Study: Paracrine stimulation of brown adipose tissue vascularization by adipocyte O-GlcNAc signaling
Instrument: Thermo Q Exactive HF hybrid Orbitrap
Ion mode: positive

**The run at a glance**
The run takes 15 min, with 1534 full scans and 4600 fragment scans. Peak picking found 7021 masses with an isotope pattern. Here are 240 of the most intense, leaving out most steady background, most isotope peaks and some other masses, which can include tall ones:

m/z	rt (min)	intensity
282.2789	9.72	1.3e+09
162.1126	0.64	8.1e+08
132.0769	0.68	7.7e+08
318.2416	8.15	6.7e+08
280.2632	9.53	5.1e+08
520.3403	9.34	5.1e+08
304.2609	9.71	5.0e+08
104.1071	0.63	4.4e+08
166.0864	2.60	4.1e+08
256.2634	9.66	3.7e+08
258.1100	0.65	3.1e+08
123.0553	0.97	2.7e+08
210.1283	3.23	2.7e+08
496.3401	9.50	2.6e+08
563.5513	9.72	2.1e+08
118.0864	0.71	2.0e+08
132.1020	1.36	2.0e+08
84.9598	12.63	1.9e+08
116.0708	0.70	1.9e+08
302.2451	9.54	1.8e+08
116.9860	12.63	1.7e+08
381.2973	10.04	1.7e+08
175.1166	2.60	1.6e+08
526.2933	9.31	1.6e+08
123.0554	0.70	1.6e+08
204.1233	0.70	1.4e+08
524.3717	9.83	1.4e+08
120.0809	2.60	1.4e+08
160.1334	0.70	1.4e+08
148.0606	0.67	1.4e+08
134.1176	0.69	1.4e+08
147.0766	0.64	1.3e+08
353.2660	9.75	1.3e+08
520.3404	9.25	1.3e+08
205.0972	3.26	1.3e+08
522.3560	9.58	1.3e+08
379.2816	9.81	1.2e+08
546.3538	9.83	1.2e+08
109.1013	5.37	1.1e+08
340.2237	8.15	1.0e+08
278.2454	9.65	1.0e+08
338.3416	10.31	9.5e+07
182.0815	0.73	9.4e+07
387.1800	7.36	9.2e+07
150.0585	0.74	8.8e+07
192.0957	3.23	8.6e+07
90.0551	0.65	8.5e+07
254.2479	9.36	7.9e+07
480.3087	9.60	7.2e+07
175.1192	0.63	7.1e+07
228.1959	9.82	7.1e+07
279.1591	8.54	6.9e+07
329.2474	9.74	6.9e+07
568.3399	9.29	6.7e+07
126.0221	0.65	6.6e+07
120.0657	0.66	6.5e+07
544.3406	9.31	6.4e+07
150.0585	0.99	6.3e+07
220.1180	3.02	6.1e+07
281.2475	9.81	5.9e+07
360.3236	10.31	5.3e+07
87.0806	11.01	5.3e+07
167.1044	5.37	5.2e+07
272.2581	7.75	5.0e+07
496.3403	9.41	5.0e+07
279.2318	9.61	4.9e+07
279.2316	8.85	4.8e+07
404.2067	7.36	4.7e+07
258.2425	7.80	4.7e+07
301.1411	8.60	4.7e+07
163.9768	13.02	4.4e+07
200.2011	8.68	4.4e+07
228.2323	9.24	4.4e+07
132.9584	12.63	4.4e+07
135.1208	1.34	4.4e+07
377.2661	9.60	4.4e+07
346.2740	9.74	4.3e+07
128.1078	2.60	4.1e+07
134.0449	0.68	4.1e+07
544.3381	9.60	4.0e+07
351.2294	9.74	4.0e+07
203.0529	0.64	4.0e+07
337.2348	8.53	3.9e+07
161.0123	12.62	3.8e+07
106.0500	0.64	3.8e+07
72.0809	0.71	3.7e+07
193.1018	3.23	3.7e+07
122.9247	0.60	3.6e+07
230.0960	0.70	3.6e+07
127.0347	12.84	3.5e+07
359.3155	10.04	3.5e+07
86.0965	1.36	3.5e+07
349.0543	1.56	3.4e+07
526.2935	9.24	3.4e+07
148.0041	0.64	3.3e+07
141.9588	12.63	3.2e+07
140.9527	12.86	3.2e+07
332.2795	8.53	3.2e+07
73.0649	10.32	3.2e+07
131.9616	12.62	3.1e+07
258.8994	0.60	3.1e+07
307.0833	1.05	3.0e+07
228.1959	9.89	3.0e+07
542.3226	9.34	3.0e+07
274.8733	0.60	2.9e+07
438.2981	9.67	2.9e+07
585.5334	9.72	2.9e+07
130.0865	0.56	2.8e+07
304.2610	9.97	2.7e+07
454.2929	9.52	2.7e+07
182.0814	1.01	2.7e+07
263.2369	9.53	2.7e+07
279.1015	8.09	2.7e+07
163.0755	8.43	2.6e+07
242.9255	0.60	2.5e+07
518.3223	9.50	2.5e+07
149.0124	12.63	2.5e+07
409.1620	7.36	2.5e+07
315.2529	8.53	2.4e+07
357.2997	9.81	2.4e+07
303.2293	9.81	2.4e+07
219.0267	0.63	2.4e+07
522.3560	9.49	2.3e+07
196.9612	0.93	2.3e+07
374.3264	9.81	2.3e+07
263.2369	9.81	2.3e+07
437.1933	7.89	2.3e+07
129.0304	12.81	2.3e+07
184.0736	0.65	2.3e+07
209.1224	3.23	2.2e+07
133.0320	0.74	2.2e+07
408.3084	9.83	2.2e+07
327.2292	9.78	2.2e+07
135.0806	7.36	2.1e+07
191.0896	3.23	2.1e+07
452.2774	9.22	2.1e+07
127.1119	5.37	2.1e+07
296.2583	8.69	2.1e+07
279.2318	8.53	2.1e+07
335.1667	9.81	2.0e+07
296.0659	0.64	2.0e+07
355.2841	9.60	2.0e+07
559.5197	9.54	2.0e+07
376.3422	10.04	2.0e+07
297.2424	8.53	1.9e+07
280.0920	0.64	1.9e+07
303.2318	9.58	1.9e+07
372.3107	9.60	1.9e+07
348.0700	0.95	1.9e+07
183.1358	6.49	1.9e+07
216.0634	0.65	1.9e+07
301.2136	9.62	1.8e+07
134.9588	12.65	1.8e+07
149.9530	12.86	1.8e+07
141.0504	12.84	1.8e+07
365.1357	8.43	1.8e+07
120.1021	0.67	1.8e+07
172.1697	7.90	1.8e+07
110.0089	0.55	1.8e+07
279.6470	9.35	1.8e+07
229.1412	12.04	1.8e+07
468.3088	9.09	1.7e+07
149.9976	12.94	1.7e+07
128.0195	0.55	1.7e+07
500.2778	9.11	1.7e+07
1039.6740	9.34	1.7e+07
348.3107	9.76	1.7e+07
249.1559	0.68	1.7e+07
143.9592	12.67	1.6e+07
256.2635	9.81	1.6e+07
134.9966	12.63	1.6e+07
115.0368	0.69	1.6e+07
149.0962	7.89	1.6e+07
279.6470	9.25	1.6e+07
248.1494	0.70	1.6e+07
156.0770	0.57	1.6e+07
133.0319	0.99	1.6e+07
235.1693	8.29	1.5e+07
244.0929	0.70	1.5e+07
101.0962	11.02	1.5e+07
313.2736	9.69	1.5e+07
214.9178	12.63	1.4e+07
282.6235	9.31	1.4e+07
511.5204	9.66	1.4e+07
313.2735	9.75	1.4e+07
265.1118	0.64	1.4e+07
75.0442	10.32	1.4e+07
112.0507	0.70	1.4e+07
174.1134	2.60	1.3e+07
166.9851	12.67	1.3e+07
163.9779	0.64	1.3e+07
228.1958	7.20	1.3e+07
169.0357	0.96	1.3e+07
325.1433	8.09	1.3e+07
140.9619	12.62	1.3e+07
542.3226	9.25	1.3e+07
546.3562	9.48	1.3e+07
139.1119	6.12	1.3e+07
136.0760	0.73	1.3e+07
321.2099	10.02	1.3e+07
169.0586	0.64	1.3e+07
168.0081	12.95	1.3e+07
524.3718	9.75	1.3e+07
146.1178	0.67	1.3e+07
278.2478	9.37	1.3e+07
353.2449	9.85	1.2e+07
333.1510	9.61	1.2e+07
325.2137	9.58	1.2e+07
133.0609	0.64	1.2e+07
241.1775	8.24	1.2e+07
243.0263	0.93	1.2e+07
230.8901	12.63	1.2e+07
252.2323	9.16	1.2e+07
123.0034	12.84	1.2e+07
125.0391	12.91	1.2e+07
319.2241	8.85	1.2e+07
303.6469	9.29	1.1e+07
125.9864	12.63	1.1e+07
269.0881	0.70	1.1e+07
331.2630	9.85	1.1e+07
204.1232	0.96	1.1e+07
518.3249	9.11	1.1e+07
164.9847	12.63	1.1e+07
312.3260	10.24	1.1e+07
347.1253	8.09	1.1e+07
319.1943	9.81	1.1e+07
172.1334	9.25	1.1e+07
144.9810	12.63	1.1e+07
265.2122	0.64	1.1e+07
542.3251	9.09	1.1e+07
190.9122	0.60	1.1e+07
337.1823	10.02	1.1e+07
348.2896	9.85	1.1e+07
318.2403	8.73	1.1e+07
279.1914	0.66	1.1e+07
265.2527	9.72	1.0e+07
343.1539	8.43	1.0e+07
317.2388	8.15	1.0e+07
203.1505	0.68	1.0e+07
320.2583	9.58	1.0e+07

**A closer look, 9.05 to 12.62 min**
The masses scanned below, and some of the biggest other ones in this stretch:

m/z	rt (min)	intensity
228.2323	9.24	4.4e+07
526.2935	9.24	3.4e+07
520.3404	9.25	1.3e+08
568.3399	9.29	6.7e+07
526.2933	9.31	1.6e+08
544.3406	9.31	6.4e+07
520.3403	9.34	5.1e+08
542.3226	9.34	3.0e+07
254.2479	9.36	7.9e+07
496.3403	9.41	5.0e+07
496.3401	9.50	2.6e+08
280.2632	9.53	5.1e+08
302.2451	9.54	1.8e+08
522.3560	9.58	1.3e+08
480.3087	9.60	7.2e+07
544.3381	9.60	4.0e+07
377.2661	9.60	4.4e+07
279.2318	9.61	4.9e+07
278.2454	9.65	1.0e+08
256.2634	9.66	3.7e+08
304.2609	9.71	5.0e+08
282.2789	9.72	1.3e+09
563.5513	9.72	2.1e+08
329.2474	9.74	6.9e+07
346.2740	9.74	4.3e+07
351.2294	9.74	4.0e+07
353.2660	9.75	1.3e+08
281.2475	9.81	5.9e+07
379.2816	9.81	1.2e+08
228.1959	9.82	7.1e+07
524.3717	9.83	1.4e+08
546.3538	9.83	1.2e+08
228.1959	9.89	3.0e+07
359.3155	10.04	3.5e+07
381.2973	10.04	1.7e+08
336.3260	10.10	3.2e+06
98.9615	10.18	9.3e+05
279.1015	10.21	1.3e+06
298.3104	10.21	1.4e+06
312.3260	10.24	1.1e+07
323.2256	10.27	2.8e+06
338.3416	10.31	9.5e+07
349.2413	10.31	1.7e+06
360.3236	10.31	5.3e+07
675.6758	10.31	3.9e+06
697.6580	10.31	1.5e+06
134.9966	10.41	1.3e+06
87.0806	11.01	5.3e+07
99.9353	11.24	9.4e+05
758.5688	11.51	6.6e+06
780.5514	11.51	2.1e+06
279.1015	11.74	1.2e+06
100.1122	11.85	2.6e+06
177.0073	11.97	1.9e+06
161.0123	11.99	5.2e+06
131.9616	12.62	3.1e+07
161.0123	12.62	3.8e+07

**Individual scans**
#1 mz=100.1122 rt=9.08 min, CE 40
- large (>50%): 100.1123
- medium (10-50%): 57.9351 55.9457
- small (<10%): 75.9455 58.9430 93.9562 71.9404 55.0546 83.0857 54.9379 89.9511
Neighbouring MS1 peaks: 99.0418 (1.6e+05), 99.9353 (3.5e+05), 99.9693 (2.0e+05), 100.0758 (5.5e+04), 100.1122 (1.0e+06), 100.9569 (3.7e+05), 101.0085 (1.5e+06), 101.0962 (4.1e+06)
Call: The ion is C6H14N+.

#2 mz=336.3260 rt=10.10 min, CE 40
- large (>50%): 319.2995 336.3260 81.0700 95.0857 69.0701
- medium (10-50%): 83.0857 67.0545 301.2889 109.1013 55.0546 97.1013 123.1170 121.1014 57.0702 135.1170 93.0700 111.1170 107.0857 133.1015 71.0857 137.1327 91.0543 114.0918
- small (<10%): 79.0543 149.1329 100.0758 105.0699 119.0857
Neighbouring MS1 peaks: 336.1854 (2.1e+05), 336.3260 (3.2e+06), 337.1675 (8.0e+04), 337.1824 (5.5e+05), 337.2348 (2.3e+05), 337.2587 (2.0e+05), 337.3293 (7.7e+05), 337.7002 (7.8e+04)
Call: Tentatively the lipid FA 22:2 amide (C22H41NO, [M+H]+). Estimated probability 0.61.
Fragment ions: 55.0546: C4H7+ | 57.0702: C4H9+ | 67.0545: C5H7+ | 69.0701: C5H9+ | 71.0857: C5H11+ | 79.0543: C6H7+ | 81.0700: C6H9+ | 83.0857: C6H11+ | 91.0543: C7H7+ | 93.0700: C7H9+ | 95.0857: C7H11+ | 97.1013: C7H13+ | 100.0758: C5H10NO+ | 105.0699: C8H9+ | 107.0857: C8H11+ | 109.1013: C8H13+ | 111.1170: C8H15+ | 114.0918: C6H12NO+ | 119.0857: C9H11+ | 121.1014: C9H13+ | 123.1170: C9H15+ | 133.1015: C10H13+ | 135.1170: C10H15+ | 137.1327: C10H17+ | 149.1329: C11H17+ | 301.2889: C22H37+ | 319.2995: C22H39O+ | 336.3260: C22H42NO+ (precursor)

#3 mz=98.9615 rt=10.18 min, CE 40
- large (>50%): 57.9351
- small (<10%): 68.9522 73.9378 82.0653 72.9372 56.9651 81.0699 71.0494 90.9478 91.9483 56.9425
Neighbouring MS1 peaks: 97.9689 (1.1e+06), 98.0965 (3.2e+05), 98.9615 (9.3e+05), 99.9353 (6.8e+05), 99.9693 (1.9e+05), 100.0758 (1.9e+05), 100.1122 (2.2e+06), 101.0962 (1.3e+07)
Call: Likely inorganic or metal-containing ion. Estimated probability 0.80.

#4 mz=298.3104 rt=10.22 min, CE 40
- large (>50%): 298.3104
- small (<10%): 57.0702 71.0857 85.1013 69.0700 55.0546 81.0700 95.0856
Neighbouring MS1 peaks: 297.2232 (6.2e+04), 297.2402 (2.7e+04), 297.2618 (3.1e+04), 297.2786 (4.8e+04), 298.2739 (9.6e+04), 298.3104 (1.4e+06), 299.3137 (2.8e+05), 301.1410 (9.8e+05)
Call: The ion is C19H40NO+. Estimated probability 1.00.
Fragment ions: 55.0546: C4H7+ | 57.0702: C4H9+ | 69.0700: C5H9+ | 71.0857: C5H11+ | 81.0700: C6H9+ | 85.1013: C6H13+ | 95.0856: C7H11+ | 298.3104: C19H40NO+ (precursor)

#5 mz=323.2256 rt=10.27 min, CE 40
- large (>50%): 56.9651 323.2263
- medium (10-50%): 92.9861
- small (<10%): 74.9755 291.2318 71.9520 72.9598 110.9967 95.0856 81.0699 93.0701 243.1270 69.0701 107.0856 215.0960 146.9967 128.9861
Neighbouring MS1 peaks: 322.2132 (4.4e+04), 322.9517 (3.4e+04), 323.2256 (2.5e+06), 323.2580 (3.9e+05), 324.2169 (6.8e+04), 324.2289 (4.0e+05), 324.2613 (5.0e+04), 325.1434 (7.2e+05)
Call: Probably not a sample metabolite as such: calcium adduct ion, CaC18H35O2+. Estimated probability 0.52.

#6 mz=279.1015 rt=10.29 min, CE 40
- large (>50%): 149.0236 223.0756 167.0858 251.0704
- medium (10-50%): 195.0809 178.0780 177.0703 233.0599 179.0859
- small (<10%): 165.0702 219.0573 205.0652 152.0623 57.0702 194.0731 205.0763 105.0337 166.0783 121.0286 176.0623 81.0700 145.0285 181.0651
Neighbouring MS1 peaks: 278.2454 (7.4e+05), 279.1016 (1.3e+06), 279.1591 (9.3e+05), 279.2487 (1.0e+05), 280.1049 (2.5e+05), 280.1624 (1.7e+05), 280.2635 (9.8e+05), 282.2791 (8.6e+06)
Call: The ion is C18H15O3+. Estimated probability 0.99.
Fragment ions: 105.0337: C7H5O+ | 149.0236: C8H5O3+ | 165.0702: C13H9+ | 167.0858: C13H11+ | 177.0703: C14H9+ | 178.0780: C14H10+• | 179.0859: C14H11+ | 195.0809: C14H11O+ | 205.0652: C15H9O+ | 223.0756: C15H11O2+ | 233.0599: C16H9O2+ | 251.0704: C16H11O3+

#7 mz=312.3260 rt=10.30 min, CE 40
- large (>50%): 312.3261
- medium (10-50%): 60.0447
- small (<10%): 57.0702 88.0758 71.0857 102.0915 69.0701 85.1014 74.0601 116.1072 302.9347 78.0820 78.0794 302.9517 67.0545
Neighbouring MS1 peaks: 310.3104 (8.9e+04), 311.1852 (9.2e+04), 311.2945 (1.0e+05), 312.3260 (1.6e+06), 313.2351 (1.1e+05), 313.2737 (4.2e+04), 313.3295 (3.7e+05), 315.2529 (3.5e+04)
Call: Likely formula C20H41NO ([M+H]+, ion C20H42NO+). Estimated probability 0.97.
Fragment ions: 57.0702: C4H9+ | 60.0447: C2H6NO+ | 67.0545: C5H7+ | 69.0701: C5H9+ | 71.0857: C5H11+ | 74.0601: C3H8NO+ | 85.1014: C6H13+ | 88.0758: C4H10NO+ | 102.0915: C5H12NO+ | 116.1072: C6H14NO+ | 312.3261: C20H42NO+ (precursor)
Candidates for C20H41NO [M+H]+, with the chance of each: 3,7,11,15-tetramethylhexadecanamide, CC(C)CCCC(C)CCCC(C)CCCC(C)CC(N)=O, p=18% | not listed, p=82%

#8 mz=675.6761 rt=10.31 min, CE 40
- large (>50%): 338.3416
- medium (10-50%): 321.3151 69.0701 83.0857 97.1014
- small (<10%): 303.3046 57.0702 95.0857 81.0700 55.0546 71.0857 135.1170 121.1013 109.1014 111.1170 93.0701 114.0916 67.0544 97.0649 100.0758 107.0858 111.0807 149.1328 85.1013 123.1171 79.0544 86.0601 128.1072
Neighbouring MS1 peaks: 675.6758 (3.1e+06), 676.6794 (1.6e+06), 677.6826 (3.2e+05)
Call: The ion is C44H87N2O2+. Estimated probability 0.99. Likely class: Fatty Acyls.
Fragment ions: 55.0546: C4H7+ | 57.0702: C4H9+ | 67.0544: C5H7+ | 69.0701: C5H9+ | 71.0857: C5H11+ | 81.0700: C6H9+ | 83.0857: C6H11+ | 93.0701: C7H9+ | 95.0857: C7H11+ | 97.0649: C6H9O+ | 97.1014: C7H13+ | 100.0758: C5H10NO+ | 109.1014: C8H13+ | 111.1170: C8H15+ | 114.0916: C6H12NO+ | 121.1013: C9H13+ | 135.1170: C10H15+ | 303.3046: C22H39+ | 321.3151: C22H41O+ | 338.3416: C22H44NO+

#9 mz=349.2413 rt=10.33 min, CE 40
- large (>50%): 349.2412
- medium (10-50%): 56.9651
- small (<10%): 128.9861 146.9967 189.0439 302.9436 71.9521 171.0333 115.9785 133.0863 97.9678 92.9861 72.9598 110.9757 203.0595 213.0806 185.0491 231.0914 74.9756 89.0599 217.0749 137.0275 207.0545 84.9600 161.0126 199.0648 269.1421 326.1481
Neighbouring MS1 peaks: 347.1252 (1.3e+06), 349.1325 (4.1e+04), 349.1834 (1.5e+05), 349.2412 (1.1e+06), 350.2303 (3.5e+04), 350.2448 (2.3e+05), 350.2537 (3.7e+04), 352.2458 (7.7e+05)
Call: No confident formula. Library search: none.

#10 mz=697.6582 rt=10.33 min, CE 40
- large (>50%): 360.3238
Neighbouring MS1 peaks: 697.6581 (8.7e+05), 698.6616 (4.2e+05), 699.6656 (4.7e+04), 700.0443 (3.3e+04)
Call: The ion is C44H86N2NaO2+. This ion alone may not settle the call. Estimated probability 0.97.
Fragment ions: 360.3238: C22H43NNaO+

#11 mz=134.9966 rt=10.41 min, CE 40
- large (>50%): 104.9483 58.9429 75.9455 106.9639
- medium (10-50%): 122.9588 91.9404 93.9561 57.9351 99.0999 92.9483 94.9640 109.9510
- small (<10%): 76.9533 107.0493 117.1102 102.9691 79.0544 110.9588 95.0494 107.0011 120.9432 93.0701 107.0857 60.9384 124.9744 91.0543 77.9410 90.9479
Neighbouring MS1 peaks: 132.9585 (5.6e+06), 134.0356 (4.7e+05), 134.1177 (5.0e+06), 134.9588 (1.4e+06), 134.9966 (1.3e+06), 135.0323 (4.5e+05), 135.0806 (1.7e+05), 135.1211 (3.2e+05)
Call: Likely inorganic or metal-containing ion. Estimated probability 0.80. The spectrum may be mixed.

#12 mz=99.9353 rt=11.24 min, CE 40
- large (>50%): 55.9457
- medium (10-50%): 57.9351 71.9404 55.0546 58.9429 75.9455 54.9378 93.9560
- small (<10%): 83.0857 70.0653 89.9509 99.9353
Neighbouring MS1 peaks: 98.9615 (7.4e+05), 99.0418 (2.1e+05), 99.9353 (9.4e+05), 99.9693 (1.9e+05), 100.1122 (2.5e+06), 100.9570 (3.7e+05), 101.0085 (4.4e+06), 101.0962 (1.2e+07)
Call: Likely inorganic or metal-containing ion. Estimated probability 0.80. The spectrum may be mixed.

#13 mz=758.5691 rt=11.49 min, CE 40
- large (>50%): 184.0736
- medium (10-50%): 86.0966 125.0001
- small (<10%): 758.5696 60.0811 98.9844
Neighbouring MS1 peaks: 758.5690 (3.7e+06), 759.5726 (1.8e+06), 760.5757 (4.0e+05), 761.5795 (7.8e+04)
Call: Lipid: PC 34:2 (C42H80NO8P, [M+H]+).
Fragment ions: 86.0966: C5H12N+ | 125.0001: C2H6O4P+ | 184.0736: C5H15NO4P+ | 758.5696: C42H81NO8P+ (precursor)

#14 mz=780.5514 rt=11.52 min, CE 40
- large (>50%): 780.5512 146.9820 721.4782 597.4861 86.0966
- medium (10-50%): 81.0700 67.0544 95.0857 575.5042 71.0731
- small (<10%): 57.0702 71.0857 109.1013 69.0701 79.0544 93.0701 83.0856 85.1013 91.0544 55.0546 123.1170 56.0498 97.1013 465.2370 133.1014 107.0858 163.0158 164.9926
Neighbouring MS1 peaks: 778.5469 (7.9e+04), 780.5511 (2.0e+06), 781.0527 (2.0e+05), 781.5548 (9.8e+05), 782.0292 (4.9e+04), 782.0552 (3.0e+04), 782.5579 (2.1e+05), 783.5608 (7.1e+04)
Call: Appears at about the same time as scan 13, and the two masses fit one molecule, C42H80NO8P, as [M+H]+ there and [M+Na]+ here. So this ion is probably C42H80NNaO8P+.
Fragment ions: 57.0702: C4H9+ | 67.0544: C5H7+ | 69.0701: C5H9+ | 71.0857: C5H11+ | 79.0544: C6H7+ | 81.0700: C6H9+ | 83.0856: C6H11+ | 85.1013: C6H13+ | 86.0966: C5H12N+ | 93.0701: C7H9+ | 95.0857: C7H11+ | 109.1013: C8H13+ | 146.9820: C2H5NaO4P+ | 721.4782: C39H71NaO8P+ | 780.5512: C42H80NNaO8P+ (precursor)

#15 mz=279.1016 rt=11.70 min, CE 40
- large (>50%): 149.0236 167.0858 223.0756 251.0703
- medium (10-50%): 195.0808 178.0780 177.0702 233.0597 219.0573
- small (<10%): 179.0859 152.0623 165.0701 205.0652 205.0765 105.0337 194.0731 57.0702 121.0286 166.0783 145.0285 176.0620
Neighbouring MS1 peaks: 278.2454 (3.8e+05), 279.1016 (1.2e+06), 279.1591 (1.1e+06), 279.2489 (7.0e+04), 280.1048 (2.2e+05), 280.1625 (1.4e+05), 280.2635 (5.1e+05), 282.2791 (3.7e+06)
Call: Tentatively 2-ethoxy-3-phenylnaphthalene-1,4-dione, CCOC1=C(c2ccccc2)C(=O)c2ccccc2C1=O or a related isomer (C18H14O3, [M+H]+). Estimated probability 0.51. The spectrum may be mixed.
Fragment ions: 105.0337: C7H5O+ | 149.0236: C8H5O3+ | 165.0701: C13H9+ | 167.0858: C13H11+ | 177.0702: C14H9+ | 178.0780: C14H10+• | 179.0859: C14H11+ | 195.0808: C14H11O+ | 205.0652: C15H9O+ | 223.0756: C15H11O2+ | 233.0597: C16H9O2+ | 251.0703: C16H11O3+
Candidates, with the chance of each: 2-ethoxy-3-phenylnaphthalene-1,4-dione, CCOC1=C(c2ccccc2)C(=O)c2ccccc2C1=O as [M+H]+, p=49% | 2-ethoxy-6-phenylnaphthalene-1,4-dione, CCOC1=CC(=O)c2cc(-c3ccccc3)ccc2C1=O as [M+H]+, p=7% | ethyl 2-[3-(2-hydroxyphenyl)prop-2-enoyl]benzoate, CCOC(=O)c1ccccc1C(=O)C=Cc1ccccc1O as [M+H-H2O]+, p=4% | CCOC1=C(c2ccccc2)C(=O)C(=O)c2ccccc21 as [M+H]+ (in silico), p=3% | not listed, p=37%

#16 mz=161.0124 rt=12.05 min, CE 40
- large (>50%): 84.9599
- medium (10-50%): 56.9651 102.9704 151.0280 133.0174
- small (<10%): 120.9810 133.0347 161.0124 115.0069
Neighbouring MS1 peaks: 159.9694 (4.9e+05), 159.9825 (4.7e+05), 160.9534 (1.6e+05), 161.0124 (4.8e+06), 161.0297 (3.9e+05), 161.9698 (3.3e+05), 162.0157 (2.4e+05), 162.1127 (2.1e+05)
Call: Probably not a sample metabolite as such: calcium adduct ion, CaC4H9O4+. Estimated probability 0.79.

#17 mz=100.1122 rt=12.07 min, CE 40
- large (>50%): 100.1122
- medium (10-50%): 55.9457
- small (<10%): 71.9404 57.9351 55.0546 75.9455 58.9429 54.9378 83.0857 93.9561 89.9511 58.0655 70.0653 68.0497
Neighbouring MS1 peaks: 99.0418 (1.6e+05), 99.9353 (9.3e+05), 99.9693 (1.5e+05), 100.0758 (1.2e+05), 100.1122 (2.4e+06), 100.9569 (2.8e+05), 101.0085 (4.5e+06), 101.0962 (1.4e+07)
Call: The ion is C6H14N+.

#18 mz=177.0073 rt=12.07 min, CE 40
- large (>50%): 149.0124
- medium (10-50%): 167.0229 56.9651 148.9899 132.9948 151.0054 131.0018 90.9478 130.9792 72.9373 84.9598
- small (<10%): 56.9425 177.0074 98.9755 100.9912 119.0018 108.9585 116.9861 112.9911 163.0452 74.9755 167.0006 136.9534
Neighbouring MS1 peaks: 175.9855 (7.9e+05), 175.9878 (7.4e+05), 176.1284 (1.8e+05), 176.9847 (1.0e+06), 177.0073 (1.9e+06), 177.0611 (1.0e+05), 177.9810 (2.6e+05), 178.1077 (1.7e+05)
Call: Probably not a sample metabolite as such: calcium adduct ion, CaC5H8NO2Na+. Estimated probability 0.93.

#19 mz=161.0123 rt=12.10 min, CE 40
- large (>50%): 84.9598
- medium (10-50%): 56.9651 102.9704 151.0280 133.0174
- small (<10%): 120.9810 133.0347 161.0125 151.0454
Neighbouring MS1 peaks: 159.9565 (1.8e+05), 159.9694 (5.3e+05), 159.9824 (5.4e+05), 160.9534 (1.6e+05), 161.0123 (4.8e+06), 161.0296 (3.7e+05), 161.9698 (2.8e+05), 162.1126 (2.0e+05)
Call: Probably not a sample metabolite as such: calcium adduct ion, CaC4H9O4+. Estimated probability 0.79.

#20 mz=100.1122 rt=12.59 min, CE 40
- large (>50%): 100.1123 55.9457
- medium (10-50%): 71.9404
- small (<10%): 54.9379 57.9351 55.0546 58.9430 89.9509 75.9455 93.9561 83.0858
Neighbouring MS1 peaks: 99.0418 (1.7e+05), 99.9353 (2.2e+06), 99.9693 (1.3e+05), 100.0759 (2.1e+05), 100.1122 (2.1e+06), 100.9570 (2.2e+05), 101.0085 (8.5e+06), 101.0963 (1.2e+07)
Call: The ion is C6H14N+. The spectrum may be mixed.

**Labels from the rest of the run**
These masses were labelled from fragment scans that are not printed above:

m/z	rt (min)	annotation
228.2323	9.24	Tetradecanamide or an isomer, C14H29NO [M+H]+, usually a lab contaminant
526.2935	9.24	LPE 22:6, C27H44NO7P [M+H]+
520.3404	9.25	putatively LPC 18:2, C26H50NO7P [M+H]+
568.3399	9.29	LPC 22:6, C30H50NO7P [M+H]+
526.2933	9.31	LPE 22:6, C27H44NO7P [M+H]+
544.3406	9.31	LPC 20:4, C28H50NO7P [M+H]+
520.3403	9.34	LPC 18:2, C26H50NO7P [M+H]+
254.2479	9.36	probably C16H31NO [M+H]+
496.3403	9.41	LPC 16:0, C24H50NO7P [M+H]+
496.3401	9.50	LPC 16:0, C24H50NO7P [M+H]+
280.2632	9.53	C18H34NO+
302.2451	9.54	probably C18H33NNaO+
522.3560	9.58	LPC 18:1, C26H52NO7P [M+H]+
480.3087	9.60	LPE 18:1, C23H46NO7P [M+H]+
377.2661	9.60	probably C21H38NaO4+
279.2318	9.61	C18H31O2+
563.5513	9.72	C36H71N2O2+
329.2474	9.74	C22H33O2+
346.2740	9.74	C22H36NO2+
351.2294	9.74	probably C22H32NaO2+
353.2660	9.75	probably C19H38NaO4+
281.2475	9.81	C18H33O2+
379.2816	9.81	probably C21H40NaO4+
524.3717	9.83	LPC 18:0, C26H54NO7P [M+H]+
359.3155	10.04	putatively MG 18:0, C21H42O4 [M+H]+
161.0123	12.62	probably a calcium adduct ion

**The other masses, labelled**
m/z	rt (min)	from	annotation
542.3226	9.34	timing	probably [M+Na]+ of the molecule that gives 520.3403 (LPC 18:2)
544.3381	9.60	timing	probably [M+Na]+ of the molecule that gives 522.3560 (LPC 18:1)
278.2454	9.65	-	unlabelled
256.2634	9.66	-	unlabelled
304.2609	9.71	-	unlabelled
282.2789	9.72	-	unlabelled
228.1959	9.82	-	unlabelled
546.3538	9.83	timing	probably [M+Na]+ of the molecule that gives 524.3717 (LPC 18:0)
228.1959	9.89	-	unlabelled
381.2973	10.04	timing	probably [M+Na]+ of the molecule that gives 359.3155 (putatively MG 18:0)
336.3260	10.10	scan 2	tentatively FA 22:2 amide, C22H41NO [M+H]+, usually a lab contaminant
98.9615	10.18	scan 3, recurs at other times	probably an inorganic or metal-containing ion (perhaps background, or a peak's tail)
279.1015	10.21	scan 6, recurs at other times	C18H15O3+ (perhaps background, or a peak's tail)
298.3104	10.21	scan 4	C19H40NO+
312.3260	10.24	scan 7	probably C20H41NO [M+H]+
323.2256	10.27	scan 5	probably a calcium adduct ion
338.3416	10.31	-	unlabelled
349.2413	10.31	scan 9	unlabelled
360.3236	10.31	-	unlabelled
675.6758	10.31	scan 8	C44H87N2O2+
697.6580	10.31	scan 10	probably C44H86N2NaO2+
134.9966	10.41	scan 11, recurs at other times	probably an inorganic or metal-containing ion (perhaps background, or a peak's tail)
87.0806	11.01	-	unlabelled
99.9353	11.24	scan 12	probably an inorganic or metal-containing ion
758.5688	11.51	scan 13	PC 34:2, C42H80NO8P [M+H]+
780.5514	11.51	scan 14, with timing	probably [M+Na]+ of the molecule that gives 758.5688 (PC 34:2)
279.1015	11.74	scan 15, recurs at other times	tentatively 2-ethoxy-3-phenylnaphthalene-1,4-dione or an isomer, C18H14O3 [M+H]+ (the spectrum may be mixed) (perhaps background, or a peak's tail)
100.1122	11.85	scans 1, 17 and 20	probably C6H14N+
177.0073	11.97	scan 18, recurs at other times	probably a calcium adduct ion (perhaps background, or a peak's tail)
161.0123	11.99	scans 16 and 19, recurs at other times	probably a calcium adduct ion (perhaps background, or a peak's tail)
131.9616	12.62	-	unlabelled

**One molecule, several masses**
- At 9.34 min, 2 masses probably come from one molecule, LPC 18:2 (C26H50NO7P): 520.3403 [M+H]+ and 542.3226 [M+Na]+.
- At 9.58 min, 2 masses probably come from one molecule, LPC 18:1 (C26H52NO7P): 522.3560 [M+H]+ and 544.3381 [M+Na]+.
- At 9.83 min, 2 masses probably come from one molecule, LPC 18:0 (C26H54NO7P): 524.3717 [M+H]+ and 546.3538 [M+Na]+.
- At 10.04 min, 2 masses probably come from one molecule, putatively MG 18:0 (C21H42O4): 359.3155 [M+H]+ and 381.2973 [M+Na]+.
- At 11.51 min, 2 masses probably come from one molecule, PC 34:2 (C42H80NO8P): 758.5688 [M+H]+ and 780.5514 [M+Na]+.